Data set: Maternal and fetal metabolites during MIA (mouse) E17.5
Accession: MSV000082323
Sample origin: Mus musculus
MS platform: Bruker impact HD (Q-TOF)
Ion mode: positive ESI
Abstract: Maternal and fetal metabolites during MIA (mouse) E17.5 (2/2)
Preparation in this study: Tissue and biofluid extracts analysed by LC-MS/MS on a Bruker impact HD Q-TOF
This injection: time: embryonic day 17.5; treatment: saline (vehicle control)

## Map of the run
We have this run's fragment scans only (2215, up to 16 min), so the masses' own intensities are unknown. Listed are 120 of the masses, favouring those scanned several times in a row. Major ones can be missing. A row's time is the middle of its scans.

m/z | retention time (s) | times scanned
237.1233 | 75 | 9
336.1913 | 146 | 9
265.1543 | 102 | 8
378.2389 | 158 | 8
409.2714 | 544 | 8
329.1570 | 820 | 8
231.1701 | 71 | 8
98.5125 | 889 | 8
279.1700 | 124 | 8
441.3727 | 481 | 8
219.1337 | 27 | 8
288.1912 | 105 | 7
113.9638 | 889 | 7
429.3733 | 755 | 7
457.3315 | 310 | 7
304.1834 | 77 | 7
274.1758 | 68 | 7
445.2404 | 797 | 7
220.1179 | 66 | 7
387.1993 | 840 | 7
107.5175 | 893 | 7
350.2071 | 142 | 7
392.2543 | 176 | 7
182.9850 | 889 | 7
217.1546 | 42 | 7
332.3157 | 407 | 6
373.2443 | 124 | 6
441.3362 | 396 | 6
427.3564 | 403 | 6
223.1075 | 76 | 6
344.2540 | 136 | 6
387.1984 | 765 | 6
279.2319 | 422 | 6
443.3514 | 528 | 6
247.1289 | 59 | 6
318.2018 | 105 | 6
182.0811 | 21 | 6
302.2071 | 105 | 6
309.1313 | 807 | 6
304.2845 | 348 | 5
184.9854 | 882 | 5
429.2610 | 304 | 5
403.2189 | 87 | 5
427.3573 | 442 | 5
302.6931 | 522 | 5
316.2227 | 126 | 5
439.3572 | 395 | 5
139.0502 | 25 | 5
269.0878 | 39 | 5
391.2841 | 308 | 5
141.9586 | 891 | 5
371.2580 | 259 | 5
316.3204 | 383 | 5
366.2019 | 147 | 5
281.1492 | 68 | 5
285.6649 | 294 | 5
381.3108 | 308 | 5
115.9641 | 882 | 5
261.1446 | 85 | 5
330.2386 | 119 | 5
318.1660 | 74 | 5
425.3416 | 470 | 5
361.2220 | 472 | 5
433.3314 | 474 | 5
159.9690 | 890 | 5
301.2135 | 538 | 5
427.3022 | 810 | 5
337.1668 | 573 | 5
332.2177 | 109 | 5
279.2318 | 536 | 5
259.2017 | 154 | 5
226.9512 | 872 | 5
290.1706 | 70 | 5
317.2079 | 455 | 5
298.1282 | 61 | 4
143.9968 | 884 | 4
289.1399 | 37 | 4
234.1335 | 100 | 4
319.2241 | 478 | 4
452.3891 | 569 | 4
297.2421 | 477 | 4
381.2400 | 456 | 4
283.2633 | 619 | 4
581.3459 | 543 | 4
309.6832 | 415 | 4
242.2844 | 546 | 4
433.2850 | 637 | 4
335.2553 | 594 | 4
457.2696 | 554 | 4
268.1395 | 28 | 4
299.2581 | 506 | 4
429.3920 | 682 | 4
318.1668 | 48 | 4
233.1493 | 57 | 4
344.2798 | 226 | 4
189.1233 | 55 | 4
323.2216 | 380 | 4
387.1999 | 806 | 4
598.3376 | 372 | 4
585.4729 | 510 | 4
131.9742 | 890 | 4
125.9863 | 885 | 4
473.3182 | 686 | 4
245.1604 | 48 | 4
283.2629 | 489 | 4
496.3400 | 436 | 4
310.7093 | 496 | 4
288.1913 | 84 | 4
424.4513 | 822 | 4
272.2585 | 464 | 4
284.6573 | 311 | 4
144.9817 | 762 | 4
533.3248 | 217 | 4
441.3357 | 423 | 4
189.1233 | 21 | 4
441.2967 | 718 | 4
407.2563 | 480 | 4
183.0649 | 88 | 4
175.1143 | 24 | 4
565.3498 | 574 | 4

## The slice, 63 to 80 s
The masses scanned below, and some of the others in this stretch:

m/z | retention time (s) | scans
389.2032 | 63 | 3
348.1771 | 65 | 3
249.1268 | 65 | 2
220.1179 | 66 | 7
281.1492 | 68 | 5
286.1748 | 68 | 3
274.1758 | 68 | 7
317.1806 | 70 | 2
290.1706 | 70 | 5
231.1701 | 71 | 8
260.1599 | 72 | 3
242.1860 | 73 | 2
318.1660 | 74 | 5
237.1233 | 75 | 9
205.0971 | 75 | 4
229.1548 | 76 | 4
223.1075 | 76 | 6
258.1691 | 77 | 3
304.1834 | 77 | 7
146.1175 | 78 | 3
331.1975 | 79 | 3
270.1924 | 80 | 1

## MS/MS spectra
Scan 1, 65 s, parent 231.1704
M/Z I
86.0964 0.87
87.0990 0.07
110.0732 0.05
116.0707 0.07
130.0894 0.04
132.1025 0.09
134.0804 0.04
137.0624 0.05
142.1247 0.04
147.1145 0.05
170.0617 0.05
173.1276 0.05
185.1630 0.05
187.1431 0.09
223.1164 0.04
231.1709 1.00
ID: C11H23N2O3+; most likely C11H22N2O3 as [M+H]+. No structure assigned. Confidence 0.90. Likely class: Carboxylic acids and derivatives.
Assigned peaks: 231.1709: C11H23N2O3+ (precursor) | 187.1431: C9H19N2O2+ | 173.1276: C8H17N2O2+ | 134.0804: C5H12NO3+ | 132.1025: C6H14NO2+ | 116.0707: C5H10NO2+ | 86.0964: C5H12N+

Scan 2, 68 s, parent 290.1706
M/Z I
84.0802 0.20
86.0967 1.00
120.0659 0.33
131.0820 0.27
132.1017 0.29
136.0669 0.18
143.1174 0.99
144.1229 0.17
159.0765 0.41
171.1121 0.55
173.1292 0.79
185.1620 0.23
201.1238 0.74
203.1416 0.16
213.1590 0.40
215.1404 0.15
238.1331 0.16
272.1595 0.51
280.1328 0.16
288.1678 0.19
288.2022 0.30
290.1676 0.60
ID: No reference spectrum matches. Formula: undetermined. Neutral losses: H2O to 272.1595. Low-mass fragments fit 159.0765 C6H11N2O3+, 132.1017 C6H14NO2+, 120.0659 C4H10NO3+, 86.0967 C5H12N+, 84.0802 C5H10N+.

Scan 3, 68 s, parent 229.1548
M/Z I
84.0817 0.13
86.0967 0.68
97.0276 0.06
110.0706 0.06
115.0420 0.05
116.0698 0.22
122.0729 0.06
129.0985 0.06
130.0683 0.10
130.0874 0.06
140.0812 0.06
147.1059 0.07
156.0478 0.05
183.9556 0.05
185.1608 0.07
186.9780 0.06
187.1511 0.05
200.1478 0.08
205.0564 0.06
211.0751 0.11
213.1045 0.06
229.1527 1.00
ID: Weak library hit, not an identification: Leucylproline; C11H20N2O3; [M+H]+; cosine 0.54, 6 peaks. Formula: undetermined. Low-mass fragments fit 116.0698 C5H10NO2+, 86.0967 C5H12N+.

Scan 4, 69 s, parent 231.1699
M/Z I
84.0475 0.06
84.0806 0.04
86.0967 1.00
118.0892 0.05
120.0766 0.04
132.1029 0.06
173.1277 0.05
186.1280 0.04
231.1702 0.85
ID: C11H23N2O3+; most likely C11H22N2O3 as [M+H]+. No structure assigned. Confidence 0.93. Likely class: Carboxylic acids and derivatives. This scan alone may not settle the call.
Assigned peaks: 231.1702: C11H23N2O3+ (precursor) | 173.1277: C8H17N2O2+ | 86.0967: C5H12N+ | 84.0806: C5H10N+

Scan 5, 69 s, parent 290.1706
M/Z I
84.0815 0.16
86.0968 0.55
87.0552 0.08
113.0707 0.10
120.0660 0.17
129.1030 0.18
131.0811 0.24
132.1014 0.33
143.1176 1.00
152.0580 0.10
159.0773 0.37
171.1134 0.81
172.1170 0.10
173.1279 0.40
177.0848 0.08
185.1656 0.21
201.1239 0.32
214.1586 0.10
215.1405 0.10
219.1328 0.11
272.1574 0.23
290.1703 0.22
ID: C12H24N3O5+; most likely C12H23N3O5 as [M+H]+. No structure assigned. Confidence 0.99.
Assigned peaks: 290.1703: C12H24N3O5+ (precursor) | 219.1328: C9H19N2O4+ | 201.1239: C9H17N2O3+ | 185.1656: C10H21N2O+ | 173.1279: C8H17N2O2+ | 171.1134: C8H15N2O2+ | 159.0773: C6H11N2O3+ | 143.1176: C7H15N2O+ | 132.1014: C6H14NO2+ | 131.0811: C5H11N2O2+ | 129.1030: C6H13N2O+ | 120.0660: C4H10NO3+ | 113.0707: C5H9N2O+ | 87.0552: C3H7N2O+ | 86.0968: C5H12N+ | 84.0815: C5H10N+

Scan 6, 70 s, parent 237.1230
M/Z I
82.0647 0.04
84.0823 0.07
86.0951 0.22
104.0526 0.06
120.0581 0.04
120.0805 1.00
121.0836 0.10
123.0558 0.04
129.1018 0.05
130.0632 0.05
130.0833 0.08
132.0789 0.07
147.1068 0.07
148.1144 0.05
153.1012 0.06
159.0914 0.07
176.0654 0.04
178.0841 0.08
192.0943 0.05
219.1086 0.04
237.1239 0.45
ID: C12H17N2O3+; most likely C12H16N2O3 as [M+H]+. No structure assigned. Confidence 0.84. Likely class: Carboxylic acids and derivatives.
Assigned peaks: 237.1239: C12H17N2O3+ (precursor) | 159.0914: C10H11N2+ | 153.1012: C8H13N2O+ | 129.1018: C6H13N2O+ | 123.0558: C6H7N2O+ | 120.0805: C8H10N+ | 82.0647: C5H8N+

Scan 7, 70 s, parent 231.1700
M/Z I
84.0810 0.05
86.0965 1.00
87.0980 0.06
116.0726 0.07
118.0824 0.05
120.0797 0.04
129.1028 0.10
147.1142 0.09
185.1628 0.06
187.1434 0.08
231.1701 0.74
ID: C11H23N2O3+; most likely C11H22N2O3 as [M+H]+. No structure assigned. This scan alone may not settle the call. Confidence 0.93.
Assigned peaks: 231.1701: C11H23N2O3+ (precursor) | 187.1434: C9H19N2O2+ | 129.1028: C6H13N2O+ | 86.0965: C5H12N+ | 84.0810: C5H10N+

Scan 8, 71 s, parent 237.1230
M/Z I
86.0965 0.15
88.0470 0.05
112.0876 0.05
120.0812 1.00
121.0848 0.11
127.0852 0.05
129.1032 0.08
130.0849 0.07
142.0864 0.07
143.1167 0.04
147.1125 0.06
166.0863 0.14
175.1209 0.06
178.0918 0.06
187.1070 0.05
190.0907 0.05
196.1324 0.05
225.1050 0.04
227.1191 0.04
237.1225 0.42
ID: C12H17N2O3+; most likely C12H16N2O3 as [M+H]+. No structure assigned. Confidence 0.79.
Assigned peaks: 237.1225: C12H17N2O3+ (precursor) | 187.1070: C8H15N2O3+ | 166.0863: C9H12NO2+ | 142.0864: C7H12NO2+ | 120.0812: C8H10N+ | 86.0965: C5H12N+
Possible structures for C12H16N2O3 [M+H]+ (probability): 0.05 Ala-phe, CC(N)C(=O)NC(Cc1ccccc1)C(=O)O | 0.05 beta-Ala-Phe, NCCC(=O)NC(Cc1ccccc1)C(=O)O | 0.90 not listed

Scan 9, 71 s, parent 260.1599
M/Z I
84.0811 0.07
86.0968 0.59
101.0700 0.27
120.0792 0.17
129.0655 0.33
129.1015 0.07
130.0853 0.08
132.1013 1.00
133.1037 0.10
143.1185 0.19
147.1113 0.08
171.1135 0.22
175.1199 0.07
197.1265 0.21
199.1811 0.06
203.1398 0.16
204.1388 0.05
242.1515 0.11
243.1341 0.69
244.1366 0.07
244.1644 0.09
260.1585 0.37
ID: C11H22N3O4+; most likely C11H21N3O4 as [M+H]+. No structure assigned. Confidence 0.89.
Assigned peaks: 260.1585: C11H22N3O4+ (precursor) | 243.1341: C11H19N2O4+ | 203.1398: C9H19N2O3+ | 171.1135: C8H15N2O2+ | 143.1185: C7H15N2O+ | 132.1013: C6H14NO2+ | 130.0853: C6H12NO2+ | 129.1015: C6H13N2O+ | 129.0655: C5H9N2O2+ | 101.0700: C4H9N2O+ | 86.0968: C5H12N+ | 84.0811: C5H10N+

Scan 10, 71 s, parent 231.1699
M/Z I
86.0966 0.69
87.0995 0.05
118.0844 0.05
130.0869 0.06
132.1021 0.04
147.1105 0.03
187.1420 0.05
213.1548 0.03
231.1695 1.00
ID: C11H23N2O3+; most likely C11H22N2O3 as [M+H]+. No structure assigned. Confidence 0.93. Likely class: Carboxylic acids and derivatives. This scan alone may not settle the call.
Assigned peaks: 231.1695: C11H23N2O3+ (precursor) | 132.1021: C6H14NO2+ | 130.0869: C6H12NO2+ | 86.0966: C5H12N+

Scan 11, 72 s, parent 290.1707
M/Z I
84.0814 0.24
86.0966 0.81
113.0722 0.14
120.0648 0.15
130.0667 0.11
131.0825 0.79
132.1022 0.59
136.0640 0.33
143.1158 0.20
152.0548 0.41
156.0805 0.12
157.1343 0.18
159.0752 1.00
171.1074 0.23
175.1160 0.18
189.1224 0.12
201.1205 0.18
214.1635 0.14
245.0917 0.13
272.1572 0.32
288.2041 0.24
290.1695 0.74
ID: Ion formula C12H24N3O5+; adduct and structure open. This scan alone may not settle the call.

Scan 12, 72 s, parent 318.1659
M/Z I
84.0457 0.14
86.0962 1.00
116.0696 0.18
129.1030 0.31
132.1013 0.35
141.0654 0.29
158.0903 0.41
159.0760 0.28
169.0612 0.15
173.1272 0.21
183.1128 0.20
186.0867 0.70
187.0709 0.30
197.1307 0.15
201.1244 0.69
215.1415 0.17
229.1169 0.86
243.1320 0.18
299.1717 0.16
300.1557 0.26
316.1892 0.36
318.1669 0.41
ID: C13H24N3O6+; most likely C13H23N3O6 as [M+H]+. No structure assigned. Confidence 0.96. Likely class: Polypeptides.
Assigned peaks: 318.1669: C13H24N3O6+ (precursor) | 300.1557: C13H22N3O5+ | 187.0709: C7H11N2O4+ | 186.0867: C7H12N3O3+ | 183.1128: C9H15N2O2+ | 169.0612: C7H9N2O3+ | 159.0760: C6H11N2O3+ | 141.0654: C6H9N2O2+ | 132.1013: C6H14NO2+ | 129.1030: C6H13N2O+ | 116.0696: C5H10NO2+ | 86.0962: C5H12N+

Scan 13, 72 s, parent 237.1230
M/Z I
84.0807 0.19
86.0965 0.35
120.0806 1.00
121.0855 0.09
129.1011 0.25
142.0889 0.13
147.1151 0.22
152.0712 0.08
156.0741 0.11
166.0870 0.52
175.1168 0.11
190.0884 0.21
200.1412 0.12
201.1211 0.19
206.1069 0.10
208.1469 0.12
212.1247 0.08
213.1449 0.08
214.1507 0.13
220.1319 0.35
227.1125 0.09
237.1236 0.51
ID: Tentatively Ala-phe, CC(N)C(=O)NC(Cc1ccccc1)C(=O)O or a related isomer (C12H16N2O3, [M+H]+). Confidence 0.58. Likely class: Carboxylic acids and derivatives.
Assigned peaks: 237.1236: C12H17N2O3+ (precursor) | 166.0870: C9H12NO2+ | 152.0712: C8H10NO2+ | 120.0806: C8H10N+ | 86.0965: C5H12N+ | 84.0807: C5H10N+
Possible structures for C12H16N2O3 [M+H]+ (probability): 0.22 Ala-phe, CC(N)C(=O)NC(Cc1ccccc1)C(=O)O | 0.03 beta-Ala-Phe, NCCC(=O)NC(Cc1ccccc1)C(=O)O | 0.75 not listed

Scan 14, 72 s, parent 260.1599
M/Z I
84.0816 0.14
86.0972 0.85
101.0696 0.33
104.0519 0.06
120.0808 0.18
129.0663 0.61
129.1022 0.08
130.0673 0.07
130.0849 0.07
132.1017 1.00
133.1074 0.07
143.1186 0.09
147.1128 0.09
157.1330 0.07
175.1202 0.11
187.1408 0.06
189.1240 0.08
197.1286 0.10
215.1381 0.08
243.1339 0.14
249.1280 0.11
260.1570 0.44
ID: C11H22N3O4+; most likely C11H21N3O4 as [M+H]+. No structure assigned. Confidence 0.96. Likely class: Carboxylic acids and derivatives.
Assigned peaks: 243.1339: C11H19N2O4+ | 215.1381: C10H19N2O3+ | 197.1286: C10H17N2O2+ | 189.1240: C8H17N2O3+ | 157.1330: C8H17N2O+ | 147.1128: C6H15N2O2+ | 143.1186: C7H15N2O+ | 132.1017: C6H14NO2+ | 129.1022: C6H13N2O+ | 129.0663: C5H9N2O2+ | 120.0808: C8H10N+ | 86.0972: C5H12N+ | 84.0816: C5H10N+

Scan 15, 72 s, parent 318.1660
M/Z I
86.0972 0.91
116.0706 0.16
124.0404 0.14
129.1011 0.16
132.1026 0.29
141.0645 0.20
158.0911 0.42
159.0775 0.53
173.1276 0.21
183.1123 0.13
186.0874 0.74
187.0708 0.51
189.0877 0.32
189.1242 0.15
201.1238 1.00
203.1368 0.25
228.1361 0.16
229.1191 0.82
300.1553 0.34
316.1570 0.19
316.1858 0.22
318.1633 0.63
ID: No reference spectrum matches. Formula: undetermined. Neutral losses: H2O to 300.1553, C5H7NO3 to 189.1242. Low-mass fragments fit 116.0706 C5H10NO2+.

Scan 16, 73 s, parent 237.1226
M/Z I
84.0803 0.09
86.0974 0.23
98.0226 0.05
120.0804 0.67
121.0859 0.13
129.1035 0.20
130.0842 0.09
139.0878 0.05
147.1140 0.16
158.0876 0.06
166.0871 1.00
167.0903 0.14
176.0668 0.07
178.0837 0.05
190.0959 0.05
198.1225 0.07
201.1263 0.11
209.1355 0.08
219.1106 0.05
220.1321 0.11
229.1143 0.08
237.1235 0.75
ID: Tentatively Ala-phe, CC(N)C(=O)NC(Cc1ccccc1)C(=O)O or a related isomer (C12H16N2O3, [M+H]+). This scan alone may not settle the call. Confidence 0.54.
Assigned peaks: 237.1235: C12H17N2O3+ (precursor) | 166.0871: C9H12NO2+ | 120.0804: C8H10N+ | 84.0803: C5H10N+
Possible structures for C12H16N2O3 [M+H]+ (probability): 0.19 Ala-phe, CC(N)C(=O)NC(Cc1ccccc1)C(=O)O | 0.03 beta-Ala-Phe, NCCC(=O)NC(Cc1ccccc1)C(=O)O | 0.78 not listed

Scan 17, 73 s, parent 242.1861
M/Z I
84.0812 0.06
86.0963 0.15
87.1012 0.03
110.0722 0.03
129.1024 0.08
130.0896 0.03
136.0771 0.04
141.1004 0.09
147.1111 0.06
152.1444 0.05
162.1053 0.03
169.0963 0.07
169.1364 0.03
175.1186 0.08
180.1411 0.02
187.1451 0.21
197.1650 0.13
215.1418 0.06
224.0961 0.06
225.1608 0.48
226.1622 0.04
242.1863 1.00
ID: Ion formula probably C12H24N3O2+.

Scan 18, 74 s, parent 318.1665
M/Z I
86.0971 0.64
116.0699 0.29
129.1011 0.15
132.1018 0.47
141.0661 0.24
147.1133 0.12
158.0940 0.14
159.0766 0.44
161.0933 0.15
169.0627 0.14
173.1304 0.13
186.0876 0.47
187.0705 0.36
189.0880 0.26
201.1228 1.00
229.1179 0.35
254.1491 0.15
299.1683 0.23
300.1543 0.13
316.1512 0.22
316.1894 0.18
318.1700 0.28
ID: C13H24N3O6+; most likely C13H23N3O6 as [M+H]+. No structure assigned. This scan alone may not settle the call. Confidence 0.89.
Assigned peaks: 300.1543: C13H22N3O5+ | 254.1491: C12H20N3O3+ | 229.1179: C10H17N2O4+ | 201.1228: C9H17N2O3+ | 187.0705: C7H11N2O4+ | 186.0876: C7H12N3O3+ | 169.0627: C10H7N3+• | 159.0766: C6H11N2O3+ | 147.1133: C6H15N2O2+ | 141.0661: C6H9N2O2+ | 132.1018: C6H14NO2+ | 116.0699: C5H10NO2+ | 86.0971: C5H12N+

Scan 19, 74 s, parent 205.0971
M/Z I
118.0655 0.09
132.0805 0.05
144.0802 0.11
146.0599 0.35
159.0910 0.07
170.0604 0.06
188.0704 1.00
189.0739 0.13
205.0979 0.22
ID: [M+H]+, C11H12N2O2, NC(Cc1c[nH]c2ccccc12)C(=O)O, Tryptophan [level 2] Alternative with the same formula: O=C(O)CNCc1c[nH]c2ccccc12. (Indoles and derivatives).
Assigned peaks: 205.0979: C11H13N2O2+ (precursor) | 188.0704: C11H10NO2+ | 170.0604: C11H8NO+ | 159.0910: C10H11N2+ | 146.0599: C9H8NO+ | 144.0802: C10H10N+ | 132.0805: C9H10N+ | 118.0655: C8H8N+

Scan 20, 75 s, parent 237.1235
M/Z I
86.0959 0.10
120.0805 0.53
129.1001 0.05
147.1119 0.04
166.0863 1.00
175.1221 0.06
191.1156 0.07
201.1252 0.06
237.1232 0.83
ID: Tentatively Ala-phe, CC(N)C(=O)NC(Cc1ccccc1)C(=O)O or a related isomer (C12H16N2O3, [M+H]+). This scan alone may not settle the call. Confidence 0.54.
Assigned peaks: 237.1232: C12H17N2O3+ (precursor) | 175.1221: C11H15N2+ | 166.0863: C9H12NO2+ | 120.0805: C8H10N+ | 86.0959: C5H12N+
Possible structures for C12H16N2O3 [M+H]+ (probability): 0.19 Ala-phe, CC(N)C(=O)NC(Cc1ccccc1)C(=O)O | 0.03 beta-Ala-Phe, NCCC(=O)NC(Cc1ccccc1)C(=O)O | 0.78 not listed

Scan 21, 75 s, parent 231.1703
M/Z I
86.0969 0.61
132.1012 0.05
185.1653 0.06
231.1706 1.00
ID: C11H23N2O3+; most likely C11H22N2O3 as [M+H]+. No structure assigned. Confidence 1.00. Likely class: Carboxylic acids and derivatives.
Assigned peaks: 185.1653: C10H21N2O+ | 132.1012: C6H14NO2+ | 86.0969: C5H12N+

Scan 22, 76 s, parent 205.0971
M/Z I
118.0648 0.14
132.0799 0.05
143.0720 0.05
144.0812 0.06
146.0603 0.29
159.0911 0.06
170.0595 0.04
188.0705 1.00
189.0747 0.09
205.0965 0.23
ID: C11H12N2O2, seen as [M+H]+. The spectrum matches Tryptophan, NC(Cc1c[nH]c2ccccc12)C(=O)O (MSI level 2). The isomer O=C(O)CNCc1c[nH]c2ccccc12 fits about as well. Compound class: Organoheterocyclic compounds > Indoles and derivatives.
Assigned peaks: 205.0965: C11H13N2O2+ (precursor) | 188.0705: C11H10NO2+ | 170.0595: C11H8NO+ | 159.0911: C10H11N2+ | 146.0603: C9H8NO+ | 144.0812: C10H10N+ | 132.0799: C9H10N+ | 118.0648: C8H8N+

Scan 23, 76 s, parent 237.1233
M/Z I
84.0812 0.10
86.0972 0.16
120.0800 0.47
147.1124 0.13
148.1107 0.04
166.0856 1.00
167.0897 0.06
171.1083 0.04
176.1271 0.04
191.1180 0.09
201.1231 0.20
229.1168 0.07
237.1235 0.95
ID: C12H17N2O3+; most likely C12H16N2O3 as [M+H]+. No structure assigned. Confidence 0.95.
Assigned peaks: 237.1235: C12H17N2O3+ (precursor) | 191.1180: C11H15N2O+ | 166.0856: C9H12NO2+ | 120.0800: C8H10N+ | 86.0972: C5H12N+ | 84.0812: C5H10N+
Possible structures for C12H16N2O3 [M+H]+ (probability): 0.26 Ala-phe, CC(N)C(=O)NC(Cc1ccccc1)C(=O)O | 0.05 beta-Ala-Phe, NCCC(=O)NC(Cc1ccccc1)C(=O)O | 0.03 2-[[2-(methylamino)acetyl]amino]-3-phenylpropanoic acid, CNCC(=O)NC(Cc1ccccc1)C(=O)O (in silico) | 0.66 not listed

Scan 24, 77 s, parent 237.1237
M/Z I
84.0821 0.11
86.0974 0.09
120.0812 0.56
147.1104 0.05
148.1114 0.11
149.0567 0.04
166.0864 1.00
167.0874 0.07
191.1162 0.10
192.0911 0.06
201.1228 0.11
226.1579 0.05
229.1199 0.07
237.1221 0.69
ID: C12H17N2O3+; most likely C12H16N2O3 as [M+H]+. No structure assigned. This scan alone may not settle the call. Confidence 0.93.
Assigned peaks: 237.1221: C12H17N2O3+ (precursor) | 166.0864: C9H12NO2+ | 148.1114: C10H14N+ | 120.0812: C8H10N+
Possible structures for C12H16N2O3 [M+H]+ (probability): 0.28 Ala-phe, CC(N)C(=O)NC(Cc1ccccc1)C(=O)O | 0.72 not listed

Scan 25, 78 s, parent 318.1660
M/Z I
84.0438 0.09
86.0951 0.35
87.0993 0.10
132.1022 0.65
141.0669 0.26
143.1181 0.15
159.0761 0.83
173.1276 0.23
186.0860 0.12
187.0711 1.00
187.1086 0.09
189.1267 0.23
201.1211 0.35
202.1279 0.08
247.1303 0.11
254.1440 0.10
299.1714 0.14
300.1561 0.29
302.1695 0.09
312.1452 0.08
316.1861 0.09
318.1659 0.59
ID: C13H24N3O6+; most likely C13H23N3O6 as [M+H]+. No structure assigned. Confidence 0.92.
Assigned peaks: 318.1659: C13H24N3O6+ (precursor) | 300.1561: C13H22N3O5+ | 247.1303: C13H17N3O2+• | 189.1267: C11H15N3+• | 187.1086: C8H15N2O3+ | 187.0711: C7H11N2O4+ | 173.1276: C8H17N2O2+ | 159.0761: C6H11N2O3+ | 143.1181: C7H15N2O+ | 132.1022: C6H14NO2+ | 84.0438: C4H6NO+

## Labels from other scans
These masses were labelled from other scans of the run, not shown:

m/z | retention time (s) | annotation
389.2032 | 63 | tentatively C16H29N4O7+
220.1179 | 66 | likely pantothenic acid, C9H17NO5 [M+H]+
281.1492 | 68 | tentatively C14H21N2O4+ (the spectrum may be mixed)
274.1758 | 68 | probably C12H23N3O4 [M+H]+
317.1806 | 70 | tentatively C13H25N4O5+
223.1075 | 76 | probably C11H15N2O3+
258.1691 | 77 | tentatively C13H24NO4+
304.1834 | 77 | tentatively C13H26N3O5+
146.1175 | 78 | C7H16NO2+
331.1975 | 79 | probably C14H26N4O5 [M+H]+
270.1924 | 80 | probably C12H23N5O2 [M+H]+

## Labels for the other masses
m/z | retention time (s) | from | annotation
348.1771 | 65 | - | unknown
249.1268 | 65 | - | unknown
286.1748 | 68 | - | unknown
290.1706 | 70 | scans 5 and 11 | probably C12H23N3O5 [M+H]+
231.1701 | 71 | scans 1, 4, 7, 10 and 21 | probably C11H22N2O3 [M+H]+
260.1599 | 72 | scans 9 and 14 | probably C11H21N3O4 [M+H]+
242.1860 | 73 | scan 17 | tentatively C12H24N3O2+
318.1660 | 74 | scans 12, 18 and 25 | probably C13H23N3O6 [M+H]+
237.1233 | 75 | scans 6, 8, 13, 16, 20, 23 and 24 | tentatively Ala-phe or an isomer, C12H16N2O3 [M+H]+
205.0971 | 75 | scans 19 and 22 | putatively Tryptophan or an isomer, C11H12N2O2 [M+H]+
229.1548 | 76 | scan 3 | unknown